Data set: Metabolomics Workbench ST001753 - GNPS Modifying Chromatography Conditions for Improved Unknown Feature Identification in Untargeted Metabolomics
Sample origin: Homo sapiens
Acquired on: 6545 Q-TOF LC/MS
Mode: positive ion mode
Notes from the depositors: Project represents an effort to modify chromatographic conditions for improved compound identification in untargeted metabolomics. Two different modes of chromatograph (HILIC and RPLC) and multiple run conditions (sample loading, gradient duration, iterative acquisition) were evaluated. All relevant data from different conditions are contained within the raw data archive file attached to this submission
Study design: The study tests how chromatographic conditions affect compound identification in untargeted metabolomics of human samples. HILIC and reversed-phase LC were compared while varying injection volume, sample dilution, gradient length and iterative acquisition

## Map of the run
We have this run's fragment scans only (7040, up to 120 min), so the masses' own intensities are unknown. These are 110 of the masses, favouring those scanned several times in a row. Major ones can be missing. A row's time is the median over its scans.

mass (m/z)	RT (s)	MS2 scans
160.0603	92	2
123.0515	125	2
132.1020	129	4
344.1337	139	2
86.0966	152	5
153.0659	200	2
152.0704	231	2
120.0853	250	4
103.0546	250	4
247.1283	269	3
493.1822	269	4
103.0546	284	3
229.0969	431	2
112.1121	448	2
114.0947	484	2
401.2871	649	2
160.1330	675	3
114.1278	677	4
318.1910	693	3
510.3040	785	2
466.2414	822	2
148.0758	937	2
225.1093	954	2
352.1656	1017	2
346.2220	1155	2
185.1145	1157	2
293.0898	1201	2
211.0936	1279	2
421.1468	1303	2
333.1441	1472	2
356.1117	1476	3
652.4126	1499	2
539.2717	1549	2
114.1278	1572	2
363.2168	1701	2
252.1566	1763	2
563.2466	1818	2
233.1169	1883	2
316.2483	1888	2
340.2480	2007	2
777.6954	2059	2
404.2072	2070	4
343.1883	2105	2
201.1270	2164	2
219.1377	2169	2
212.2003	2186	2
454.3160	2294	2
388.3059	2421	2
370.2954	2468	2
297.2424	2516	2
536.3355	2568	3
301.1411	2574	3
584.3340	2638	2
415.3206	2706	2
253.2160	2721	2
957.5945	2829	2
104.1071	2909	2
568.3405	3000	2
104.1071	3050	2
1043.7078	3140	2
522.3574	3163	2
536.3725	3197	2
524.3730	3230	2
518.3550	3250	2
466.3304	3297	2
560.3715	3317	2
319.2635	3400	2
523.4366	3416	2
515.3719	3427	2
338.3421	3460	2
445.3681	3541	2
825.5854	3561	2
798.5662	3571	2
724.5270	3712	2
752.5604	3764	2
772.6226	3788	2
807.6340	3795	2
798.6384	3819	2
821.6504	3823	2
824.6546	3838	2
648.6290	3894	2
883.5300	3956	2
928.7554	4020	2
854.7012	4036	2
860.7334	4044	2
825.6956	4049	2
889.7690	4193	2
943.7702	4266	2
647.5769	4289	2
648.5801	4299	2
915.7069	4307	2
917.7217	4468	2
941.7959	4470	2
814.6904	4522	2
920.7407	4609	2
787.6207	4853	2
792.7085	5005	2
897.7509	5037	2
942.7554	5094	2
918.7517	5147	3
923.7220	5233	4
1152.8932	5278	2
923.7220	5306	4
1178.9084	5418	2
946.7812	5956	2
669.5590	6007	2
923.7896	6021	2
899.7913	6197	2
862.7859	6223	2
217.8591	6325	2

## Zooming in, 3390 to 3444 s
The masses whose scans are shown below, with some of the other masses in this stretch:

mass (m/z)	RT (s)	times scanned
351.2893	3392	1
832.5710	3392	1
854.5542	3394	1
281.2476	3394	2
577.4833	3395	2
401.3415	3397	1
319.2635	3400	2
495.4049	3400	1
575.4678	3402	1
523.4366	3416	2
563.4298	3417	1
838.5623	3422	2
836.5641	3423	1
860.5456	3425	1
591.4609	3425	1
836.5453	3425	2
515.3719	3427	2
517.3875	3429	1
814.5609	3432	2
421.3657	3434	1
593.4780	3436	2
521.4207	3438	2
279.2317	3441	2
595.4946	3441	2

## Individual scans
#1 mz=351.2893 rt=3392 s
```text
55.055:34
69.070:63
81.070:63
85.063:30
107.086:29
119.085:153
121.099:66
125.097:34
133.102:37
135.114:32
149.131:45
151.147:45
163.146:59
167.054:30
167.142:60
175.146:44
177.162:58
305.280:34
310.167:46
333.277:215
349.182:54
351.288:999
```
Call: Composition C22H39O3+; not identified further. (p = 0.98).
Peak formulas, by exact mass:
  55.055 = C4H7+
  69.070 = C5H9+
  81.070 = C6H9+
  119.085 = C9H11+
  125.097 = C8H13O+
  133.102 = C10H13+
  151.147 = C11H19+
  167.142 = C11H19O+ loss of C11H20O2
  333.277 = C22H37O2+ loss of H2O
  351.288 = C22H39O3+ (precursor)

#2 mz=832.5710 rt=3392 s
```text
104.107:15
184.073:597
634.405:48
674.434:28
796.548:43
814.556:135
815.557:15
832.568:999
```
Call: C44H83NO11P+; most likely C44H82NO11P as [M+H]+. No structure assigned. (p = 0.98). Likely class: Glycerophospholipids.
Peak formulas, by exact mass:
  184.073 = C5H15NO4P+
  634.405 = C32H61NO9P+ loss of C12H22O2
  796.548 = C44H79NO9P+ loss of 2 H2O
  814.556 = C44H81NO10P+ loss of H2O
  832.568 = C44H83NO11P+ (precursor)
Ranked candidates for C44H82NO11P [M+H]+:
  p-isopgf2-pc, CCCCCCCCCCCCCCCC(=O)OCC(COP(=O)([O-])OCC[N+](C)(C)C)OC(=O)CCCC=CCC1C(O)CC(O)C1C=CC(O)CCCCC 0.16
  CCCCCCCCCCCCCCCC(=O)OC(COC(=O)CCCC=CCC1C(O)CC(O)C1C=CC(O)CCCCC)COP(=O)([O-])OCC[N+](C)(C)C 0.10
  none of these 0.74

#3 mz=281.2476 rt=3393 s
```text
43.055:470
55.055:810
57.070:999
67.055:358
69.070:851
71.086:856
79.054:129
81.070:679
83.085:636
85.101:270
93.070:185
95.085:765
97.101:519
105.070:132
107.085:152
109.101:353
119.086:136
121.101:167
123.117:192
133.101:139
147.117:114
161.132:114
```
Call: Composition C18H33O2+; not identified further. (p = 1.00). Likely class: Fatty Acyls.
Peak formulas, by exact mass:
  43.055 = C3H7+
  55.055 = C4H7+
  57.070 = C4H9+
  67.055 = C5H7+
  69.070 = C5H9+
  71.086 = C5H11+
  79.054 = C6H7+
  81.070 = C6H9+
  83.085 = C6H11+ loss of C12H22O2
  85.101 = C6H13+ loss of C12H20O2
  93.070 = C7H9+ loss of C11H24O2
  95.085 = C7H11+ loss of C11H22O2
  97.101 = C7H13+ loss of C11H20O2
  105.070 = C8H9+
  107.085 = C8H11+ loss of C10H22O2
  109.101 = C8H13+ loss of C10H20O2
  119.086 = C9H11+
  121.101 = C9H13+ loss of C9H20O2
  123.117 = C9H15+ loss of C9H18O2
  133.101 = C10H13+
  147.117 = C11H15+

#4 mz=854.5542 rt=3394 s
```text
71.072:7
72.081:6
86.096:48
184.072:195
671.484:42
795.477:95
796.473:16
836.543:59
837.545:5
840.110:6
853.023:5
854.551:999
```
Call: Elutes with scan 2, and the two masses fit one molecule, C44H82NO11P, as [M+H]+ there and [M+Na]+ here. The ion is then C44H82NNaO11P+.
Peak formulas, by exact mass:
  86.096 = C5H12N+
  795.477 = C41H73NaO11P+ loss of C3H9N
  796.473 = C40H72NNaO11P+ loss of C4H10
  836.543 = C44H80NNaO10P+ loss of H2O
  854.551 = C44H82NNaO11P+ (precursor)

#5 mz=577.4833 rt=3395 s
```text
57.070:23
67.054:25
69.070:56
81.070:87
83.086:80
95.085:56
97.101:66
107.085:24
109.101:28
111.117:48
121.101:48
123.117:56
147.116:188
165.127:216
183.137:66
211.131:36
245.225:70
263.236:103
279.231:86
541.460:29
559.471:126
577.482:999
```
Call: Best ion formula, uncertain: C36H65O5+. (p = 0.65).
Peak formulas, by exact mass:
  57.070 = C4H9+
  67.054 = C5H7+
  69.070 = C5H9+
  81.070 = C6H9+
  83.086 = C6H11+
  95.085 = C7H11+
  97.101 = C7H13+
  107.085 = C8H11+
  109.101 = C8H13+
  111.117 = C8H15+
  121.101 = C9H13+
  123.117 = C9H15+
  147.116 = C11H15+
  165.127 = C11H17O+
  183.137 = C11H19O2+
  245.225 = C18H29+
  263.236 = C18H31O+
  279.231 = C18H31O2+
  541.460 = C36H61O3+ loss of 2 H2O
  559.471 = C36H63O4+ loss of H2O
  577.482 = C36H65O5+ (precursor)

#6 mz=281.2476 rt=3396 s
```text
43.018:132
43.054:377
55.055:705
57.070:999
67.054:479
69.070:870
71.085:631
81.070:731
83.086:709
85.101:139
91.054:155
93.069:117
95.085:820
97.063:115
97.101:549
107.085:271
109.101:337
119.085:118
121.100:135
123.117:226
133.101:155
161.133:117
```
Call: Composition C18H33O2+; not identified further. (p = 1.00). Likely class: Fatty Acyls.
Peak formulas, by exact mass:
  43.018 = C2H3O+
  43.054 = C3H7+
  55.055 = C4H7+
  57.070 = C4H9+
  67.054 = C5H7+
  69.070 = C5H9+
  71.085 = C5H11+
  81.070 = C6H9+
  83.086 = C6H11+ loss of C12H22O2
  85.101 = C6H13+ loss of C12H20O2
  91.054 = C7H7+
  93.069 = C7H9+ loss of C11H24O2
  95.085 = C7H11+ loss of C11H22O2
  97.101 = C7H13+ loss of C11H20O2
  107.085 = C8H11+ loss of C10H22O2
  109.101 = C8H13+ loss of C10H20O2
  119.085 = C9H11+
  121.100 = C9H13+ loss of C9H20O2
  123.117 = C9H15+ loss of C9H18O2
  133.101 = C10H13+

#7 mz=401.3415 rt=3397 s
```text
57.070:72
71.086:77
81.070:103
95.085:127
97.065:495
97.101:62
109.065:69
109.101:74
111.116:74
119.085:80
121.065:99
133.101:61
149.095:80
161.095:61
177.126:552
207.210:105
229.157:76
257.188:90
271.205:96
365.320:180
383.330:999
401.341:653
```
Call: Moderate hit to 7-alpha-hydroxy-4-cholesten-3-one, CC(C)CCCC(C)C1CCC2C3C(O)CC4=CC(=O)CCC4(C)C3CCC12C; C27H44O2 as [M+H]+. The formula is firmer than the structure. Ambiguous: 7alpha-Hydroxy-4-cholesten-3-one (CC(C)CCCC(C)C1CCC2C3C(O)C=C4CC(=O)CCC4(C)C3CCC12C) fits too.
Peak formulas, by exact mass:
  71.086 = C5H11+
  81.070 = C6H9+
  95.085 = C7H11+
  97.065 = C6H9O+
  109.101 = C8H13+
  111.116 = C8H15+
  119.085 = C9H11+
  121.065 = C8H9O+
  149.095 = C10H13O+
  177.126 = C12H17O+
  207.210 = C15H27+ loss of C12H18O2
  229.157 = C16H21O+ loss of C11H24O
  271.205 = C19H27O+ loss of C8H18O
  365.320 = C27H41+ loss of 2 H2O
  383.330 = C27H43O+ loss of H2O
  401.341 = C27H45O2+ (precursor)

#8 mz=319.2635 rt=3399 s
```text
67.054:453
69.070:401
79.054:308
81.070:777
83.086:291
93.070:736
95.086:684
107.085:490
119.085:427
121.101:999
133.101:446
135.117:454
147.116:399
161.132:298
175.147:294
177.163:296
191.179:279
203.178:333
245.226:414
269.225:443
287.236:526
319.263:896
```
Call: Tentatively the lipid FA 20:3;O methyl ester (C21H36O3, [M+H-H2O]+). (p = 0.74).
Peak formulas, by exact mass:
  67.054 = C5H7+
  69.070 = C5H9+
  79.054 = C6H7+
  81.070 = C6H9+
  83.086 = C6H11+
  93.070 = C7H9+
  95.086 = C7H11+
  107.085 = C8H11+
  119.085 = C9H11+
  121.101 = C9H13+ loss of C12H22O2
  133.101 = C10H13+ loss of C11H22O2
  135.117 = C10H15+ loss of C11H20O2
  147.116 = C11H15+ loss of C10H20O2
  161.132 = C12H17+ loss of C9H18O2
  175.147 = C13H19+ loss of C8H16O2
  177.163 = C13H21+ loss of C8H14O2
  191.179 = C14H23+ loss of C7H12O2
  203.178 = C15H23+ loss of C6H12O2
  245.226 = C18H29+ loss of C3H6O2
  269.225 = C20H29+
  287.236 = C20H31O+ loss of CH4O
  319.263 = C21H35O2+ (precursor)

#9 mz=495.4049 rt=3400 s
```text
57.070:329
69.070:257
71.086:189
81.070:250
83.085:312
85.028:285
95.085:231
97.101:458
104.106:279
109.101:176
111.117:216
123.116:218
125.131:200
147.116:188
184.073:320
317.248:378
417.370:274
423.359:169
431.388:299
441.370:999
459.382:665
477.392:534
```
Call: The ion is best explained as C30H55O5+.
Peak formulas, by exact mass:
  57.070 = C4H9+
  69.070 = C5H9+
  71.086 = C5H11+
  81.070 = C6H9+
  83.085 = C6H11+
  85.028 = C4H5O2+
  95.085 = C7H11+
  97.101 = C7H13+
  109.101 = C8H13+
  111.117 = C8H15+
  123.116 = C9H15+
  125.131 = C9H17+
  147.116 = C11H15+
  417.370 = C28H49O2+ loss of C2H6O3
  431.388 = C29H51O2+ loss of CH2O2 + H2O
  441.370 = C30H49O2+ loss of 3 H2O
  459.382 = C30H51O3+ loss of 2 H2O
  477.392 = C30H53O4+ loss of H2O

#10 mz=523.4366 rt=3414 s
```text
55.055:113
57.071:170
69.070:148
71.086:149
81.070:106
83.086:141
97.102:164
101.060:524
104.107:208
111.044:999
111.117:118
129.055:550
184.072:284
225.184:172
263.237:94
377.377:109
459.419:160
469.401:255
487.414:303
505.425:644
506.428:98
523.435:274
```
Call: Best ion formula, uncertain: C32H59O5+. (p = 0.69).
Peak formulas, by exact mass:
  55.055 = C4H7+
  57.071 = C4H9+
  69.070 = C5H9+
  81.070 = C6H9+
  83.086 = C6H11+
  97.102 = C7H13+
  101.060 = C5H9O2+
  111.044 = C6H7O2+
  111.117 = C8H15+
  129.055 = C6H9O3+
  225.184 = C14H25O2+
  263.237 = C18H31O+
  377.377 = C26H49O+ loss of C6H10O4
  459.419 = C31H55O2+ loss of CH2O2 + H2O
  469.401 = C32H53O2+ loss of 3 H2O
  487.414 = C32H55O3+ loss of 2 H2O
  505.425 = C32H57O4+ loss of H2O
  523.435 = C32H59O5+ (precursor)

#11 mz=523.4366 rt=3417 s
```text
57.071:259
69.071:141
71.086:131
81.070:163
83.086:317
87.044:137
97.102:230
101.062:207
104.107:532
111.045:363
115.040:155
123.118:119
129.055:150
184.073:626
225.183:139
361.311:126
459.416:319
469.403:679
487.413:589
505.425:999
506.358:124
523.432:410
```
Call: Neutral losses: H2O to 505.425, 3 H2O to 469.403. Fragments with one fitting formula: 111.045 C6H7O2+, 104.107 C5H14NO+, 87.044 C4H7O2+, 81.070 C6H9+, 71.086 C5H11+.

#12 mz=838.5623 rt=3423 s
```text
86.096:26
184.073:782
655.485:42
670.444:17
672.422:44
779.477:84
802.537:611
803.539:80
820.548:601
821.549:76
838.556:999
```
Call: C46H81NO10P+; most likely C46H80NO10P as [M+H]+. No structure assigned. (p = 0.88).
Peak formulas, by exact mass:
  184.073 = C5H15NO4P+
  655.485 = C41H68O4P+ loss of C5H13NO6
  672.422 = C35H63NO9P+ loss of C11H18O
  802.537 = C46H77NO8P+ loss of 2 H2O
  820.548 = C46H79NO9P+ loss of H2O
  838.556 = C46H81NO10P+ (precursor)

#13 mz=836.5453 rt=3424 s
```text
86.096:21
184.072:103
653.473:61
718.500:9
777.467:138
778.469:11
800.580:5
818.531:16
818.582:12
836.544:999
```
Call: Tentatively the lipid PC 36:4;O2 (C44H80NO10P, [M+Na]+). Another ion of the same compound would help confirm this. (p = 0.51).
Peak formulas, by exact mass:
  86.096 = C5H12N+
  777.467 = C41H71NaO10P+ loss of C3H9N
  818.531 = C44H78NNaO9P+ loss of H2O
  836.544 = C44H80NNaO10P+ (precursor)

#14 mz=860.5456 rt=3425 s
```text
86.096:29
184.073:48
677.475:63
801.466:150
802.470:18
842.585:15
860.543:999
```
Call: Appears at about the same time as scan 12, and together they fit one molecule, C46H80NO10P, as [M+H]+ there and [M+Na]+ here. So this ion is probably C46H80NNaO10P+.
Peak formulas, by exact mass:
  86.096 = C5H12N+
  801.466 = C43H71NaO10P+ loss of C3H9N
  860.543 = C46H80NNaO10P+ (precursor)

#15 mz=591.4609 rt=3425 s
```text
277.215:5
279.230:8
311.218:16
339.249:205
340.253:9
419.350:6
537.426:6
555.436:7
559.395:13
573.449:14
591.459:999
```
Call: Ranked ion formulas (unconfirmed): C34H64NaO6+ 0.10.

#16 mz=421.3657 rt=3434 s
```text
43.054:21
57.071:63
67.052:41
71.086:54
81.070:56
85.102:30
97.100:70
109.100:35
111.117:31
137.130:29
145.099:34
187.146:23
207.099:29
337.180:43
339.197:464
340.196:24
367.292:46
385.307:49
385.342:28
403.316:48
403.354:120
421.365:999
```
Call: Neutral losses: H2O to 403.354. Fragments with one fitting formula: 111.117 C8H15+, 97.100 C7H13+, 85.102 C6H13+, 81.070 C6H9+.

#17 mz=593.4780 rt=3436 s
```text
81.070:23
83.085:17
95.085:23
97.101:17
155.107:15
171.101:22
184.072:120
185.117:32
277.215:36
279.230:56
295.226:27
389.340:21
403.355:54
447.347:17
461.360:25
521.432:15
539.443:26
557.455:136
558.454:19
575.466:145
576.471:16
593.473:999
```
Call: Neutral losses: H2O to 575.466, 2 H2O to 557.455. Fragments with one fitting formula: 155.107 C9H15O2+, 97.101 C7H13+, 95.085 C7H11+, 83.085 C6H11+, 81.070 C6H9+.

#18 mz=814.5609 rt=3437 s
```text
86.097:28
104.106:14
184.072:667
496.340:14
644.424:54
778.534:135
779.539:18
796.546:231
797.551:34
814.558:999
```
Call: Best ion formula, uncertain: C44H81NO10P+. (p = 0.83). Likely class: Glycerophospholipids.
Peak formulas, by exact mass:
  86.097 = C5H12N+
  184.072 = C5H15NO4P+
  644.424 = C34H63NO8P+ loss of C10H18O2
  778.534 = C44H77NO8P+ loss of 2 H2O
  796.546 = C44H79NO9P+ loss of H2O
  814.558 = C44H81NO10P+ (precursor)

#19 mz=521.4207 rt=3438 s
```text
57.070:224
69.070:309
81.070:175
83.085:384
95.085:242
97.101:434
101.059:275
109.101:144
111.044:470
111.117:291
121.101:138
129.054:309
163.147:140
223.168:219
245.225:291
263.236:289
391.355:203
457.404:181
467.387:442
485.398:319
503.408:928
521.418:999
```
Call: Best ion formula, uncertain: C32H57O5+. This scan alone may not settle the call. (p = 0.68).
Peak formulas, by exact mass:
  57.070 = C4H9+
  69.070 = C5H9+
  81.070 = C6H9+
  83.085 = C6H11+
  95.085 = C7H11+
  97.101 = C7H13+
  101.059 = C5H9O2+
  109.101 = C8H13+
  111.044 = C6H7O2+
  111.117 = C8H15+
  121.101 = C9H13+
  129.054 = C6H9O3+
  163.147 = C12H19+
  223.168 = C14H23O2+
  245.225 = C18H29+
  263.236 = C18H31O+
  391.355 = C26H47O2+ loss of C6H10O3
  457.404 = C31H53O2+ loss of CH2O2 + H2O
  467.387 = C32H51O2+ loss of 3 H2O
  485.398 = C32H53O3+ loss of 2 H2O
  503.408 = C32H55O4+ loss of H2O
  521.418 = C32H57O5+ (precursor)

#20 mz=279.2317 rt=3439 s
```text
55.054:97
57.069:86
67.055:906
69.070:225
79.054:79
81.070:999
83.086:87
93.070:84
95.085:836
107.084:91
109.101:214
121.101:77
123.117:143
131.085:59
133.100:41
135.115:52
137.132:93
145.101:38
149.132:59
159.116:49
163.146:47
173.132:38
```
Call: Composition C18H31O2+; not identified further. (p = 1.00). Likely class: Fatty Acyls.
Peak formulas, by exact mass:
  55.054 = C4H7+
  57.069 = C4H9+
  67.055 = C5H7+
  69.070 = C5H9+
  79.054 = C6H7+
  81.070 = C6H9+ loss of C12H22O2
  83.086 = C6H11+ loss of C12H20O2
  93.070 = C7H9+ loss of C11H22O2
  95.085 = C7H11+ loss of C11H20O2
  109.101 = C8H13+ loss of C10H18O2
  121.101 = C9H13+ loss of C9H18O2
  123.117 = C9H15+ loss of C9H16O2
  131.085 = C10H11+
  133.100 = C10H13+ loss of C8H18O2
  137.132 = C10H17+ loss of C8H14O2
  149.132 = C11H17+ loss of C7H14O2

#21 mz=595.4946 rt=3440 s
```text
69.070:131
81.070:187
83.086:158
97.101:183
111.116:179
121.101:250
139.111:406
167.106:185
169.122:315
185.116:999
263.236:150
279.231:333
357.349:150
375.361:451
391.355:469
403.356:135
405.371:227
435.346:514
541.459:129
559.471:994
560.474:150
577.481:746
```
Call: Best ion formula, uncertain: C36H67O6+. (p = 0.73).
Peak formulas, by exact mass:
  69.070 = C5H9+
  81.070 = C6H9+
  83.086 = C6H11+
  97.101 = C7H13+
  111.116 = C8H15+
  121.101 = C9H13+
  139.111 = C9H15O+
  167.106 = C10H15O2+
  169.122 = C10H17O2+
  185.116 = C10H17O3+
  263.236 = C18H31O+
  279.231 = C18H31O2+
  357.349 = C26H45+
  375.361 = C26H47O+
  391.355 = C26H47O2+
  403.356 = C27H47O2+ loss of C9H20O4
  405.371 = C27H49O2+ loss of C9H18O4
  435.346 = C27H47O4+ loss of C9H20O2
  541.459 = C36H61O3+ loss of 3 H2O
  559.471 = C36H63O4+ loss of 2 H2O
  577.481 = C36H65O5+ loss of H2O

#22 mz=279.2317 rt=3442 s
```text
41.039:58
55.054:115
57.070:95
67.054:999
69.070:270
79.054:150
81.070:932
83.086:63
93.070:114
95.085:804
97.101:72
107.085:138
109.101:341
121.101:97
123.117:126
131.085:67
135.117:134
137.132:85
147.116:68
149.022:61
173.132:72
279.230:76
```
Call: Composition C18H31O2+; not identified further. (p = 1.00). Likely class: Fatty Acyls.
Peak formulas, by exact mass:
  41.039 = C3H5+
  55.054 = C4H7+
  57.070 = C4H9+
  67.054 = C5H7+
  69.070 = C5H9+
  79.054 = C6H7+
  81.070 = C6H9+ loss of C12H22O2
  83.086 = C6H11+ loss of C12H20O2
  93.070 = C7H9+ loss of C11H22O2
  95.085 = C7H11+ loss of C11H20O2
  97.101 = C7H13+ loss of C11H18O2
  107.085 = C8H11+ loss of C10H20O2
  109.101 = C8H13+ loss of C10H18O2
  121.101 = C9H13+ loss of C9H18O2
  123.117 = C9H15+ loss of C9H16O2
  131.085 = C10H11+
  135.117 = C10H15+ loss of C8H16O2
  137.132 = C10H17+ loss of C8H14O2
  147.116 = C11H15+ loss of C7H16O2
  279.230 = C18H31O2+ (precursor)

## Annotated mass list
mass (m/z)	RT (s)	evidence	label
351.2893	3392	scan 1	C22H39O3+
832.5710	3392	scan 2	probably C44H82NO11P [M+H]+
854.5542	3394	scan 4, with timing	probably [M+Na]+ of the molecule that gives 832.5710 (C44H82NO11P)
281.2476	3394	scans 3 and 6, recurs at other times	C18H33O2+ (perhaps background, or a peak's tail)
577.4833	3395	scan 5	tentatively C36H65O5+
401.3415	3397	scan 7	tentatively 7-alpha-hydroxy-4-cholesten-3-one or an isomer, C27H44O2 [M+H]+
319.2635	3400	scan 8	tentatively FA 20:3;O methyl ester, C21H36O3 [M+H-H2O]+
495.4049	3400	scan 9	C30H55O5+
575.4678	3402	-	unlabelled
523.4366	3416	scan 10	tentatively C32H59O5+
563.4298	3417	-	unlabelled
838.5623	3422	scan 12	probably C46H80NO10P [M+H]+
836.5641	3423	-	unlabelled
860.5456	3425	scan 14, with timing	probably [M+Na]+ of the molecule that gives 838.5623 (C46H80NO10P)
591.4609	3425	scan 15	unlabelled
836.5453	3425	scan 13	tentatively PC 36:4;O2, C44H80NO10P [M+Na]+
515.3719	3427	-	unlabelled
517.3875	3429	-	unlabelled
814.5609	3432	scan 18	tentatively C44H81NO10P+
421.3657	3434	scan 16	unlabelled
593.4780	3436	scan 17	unlabelled
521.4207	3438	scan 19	tentatively C32H57O5+
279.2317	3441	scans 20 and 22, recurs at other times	C18H31O2+ (perhaps background, or a peak's tail)
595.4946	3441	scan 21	tentatively C36H67O6+

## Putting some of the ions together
- At 3392 s, 2 masses probably come from one molecule, C44H82NO11P: 832.5710 [M+H]+ and 854.5542 [M+Na]+.
- At 3422 s, 2 masses probably come from one molecule, C46H80NO10P: 838.5623 [M+H]+ and 860.5456 [M+Na]+.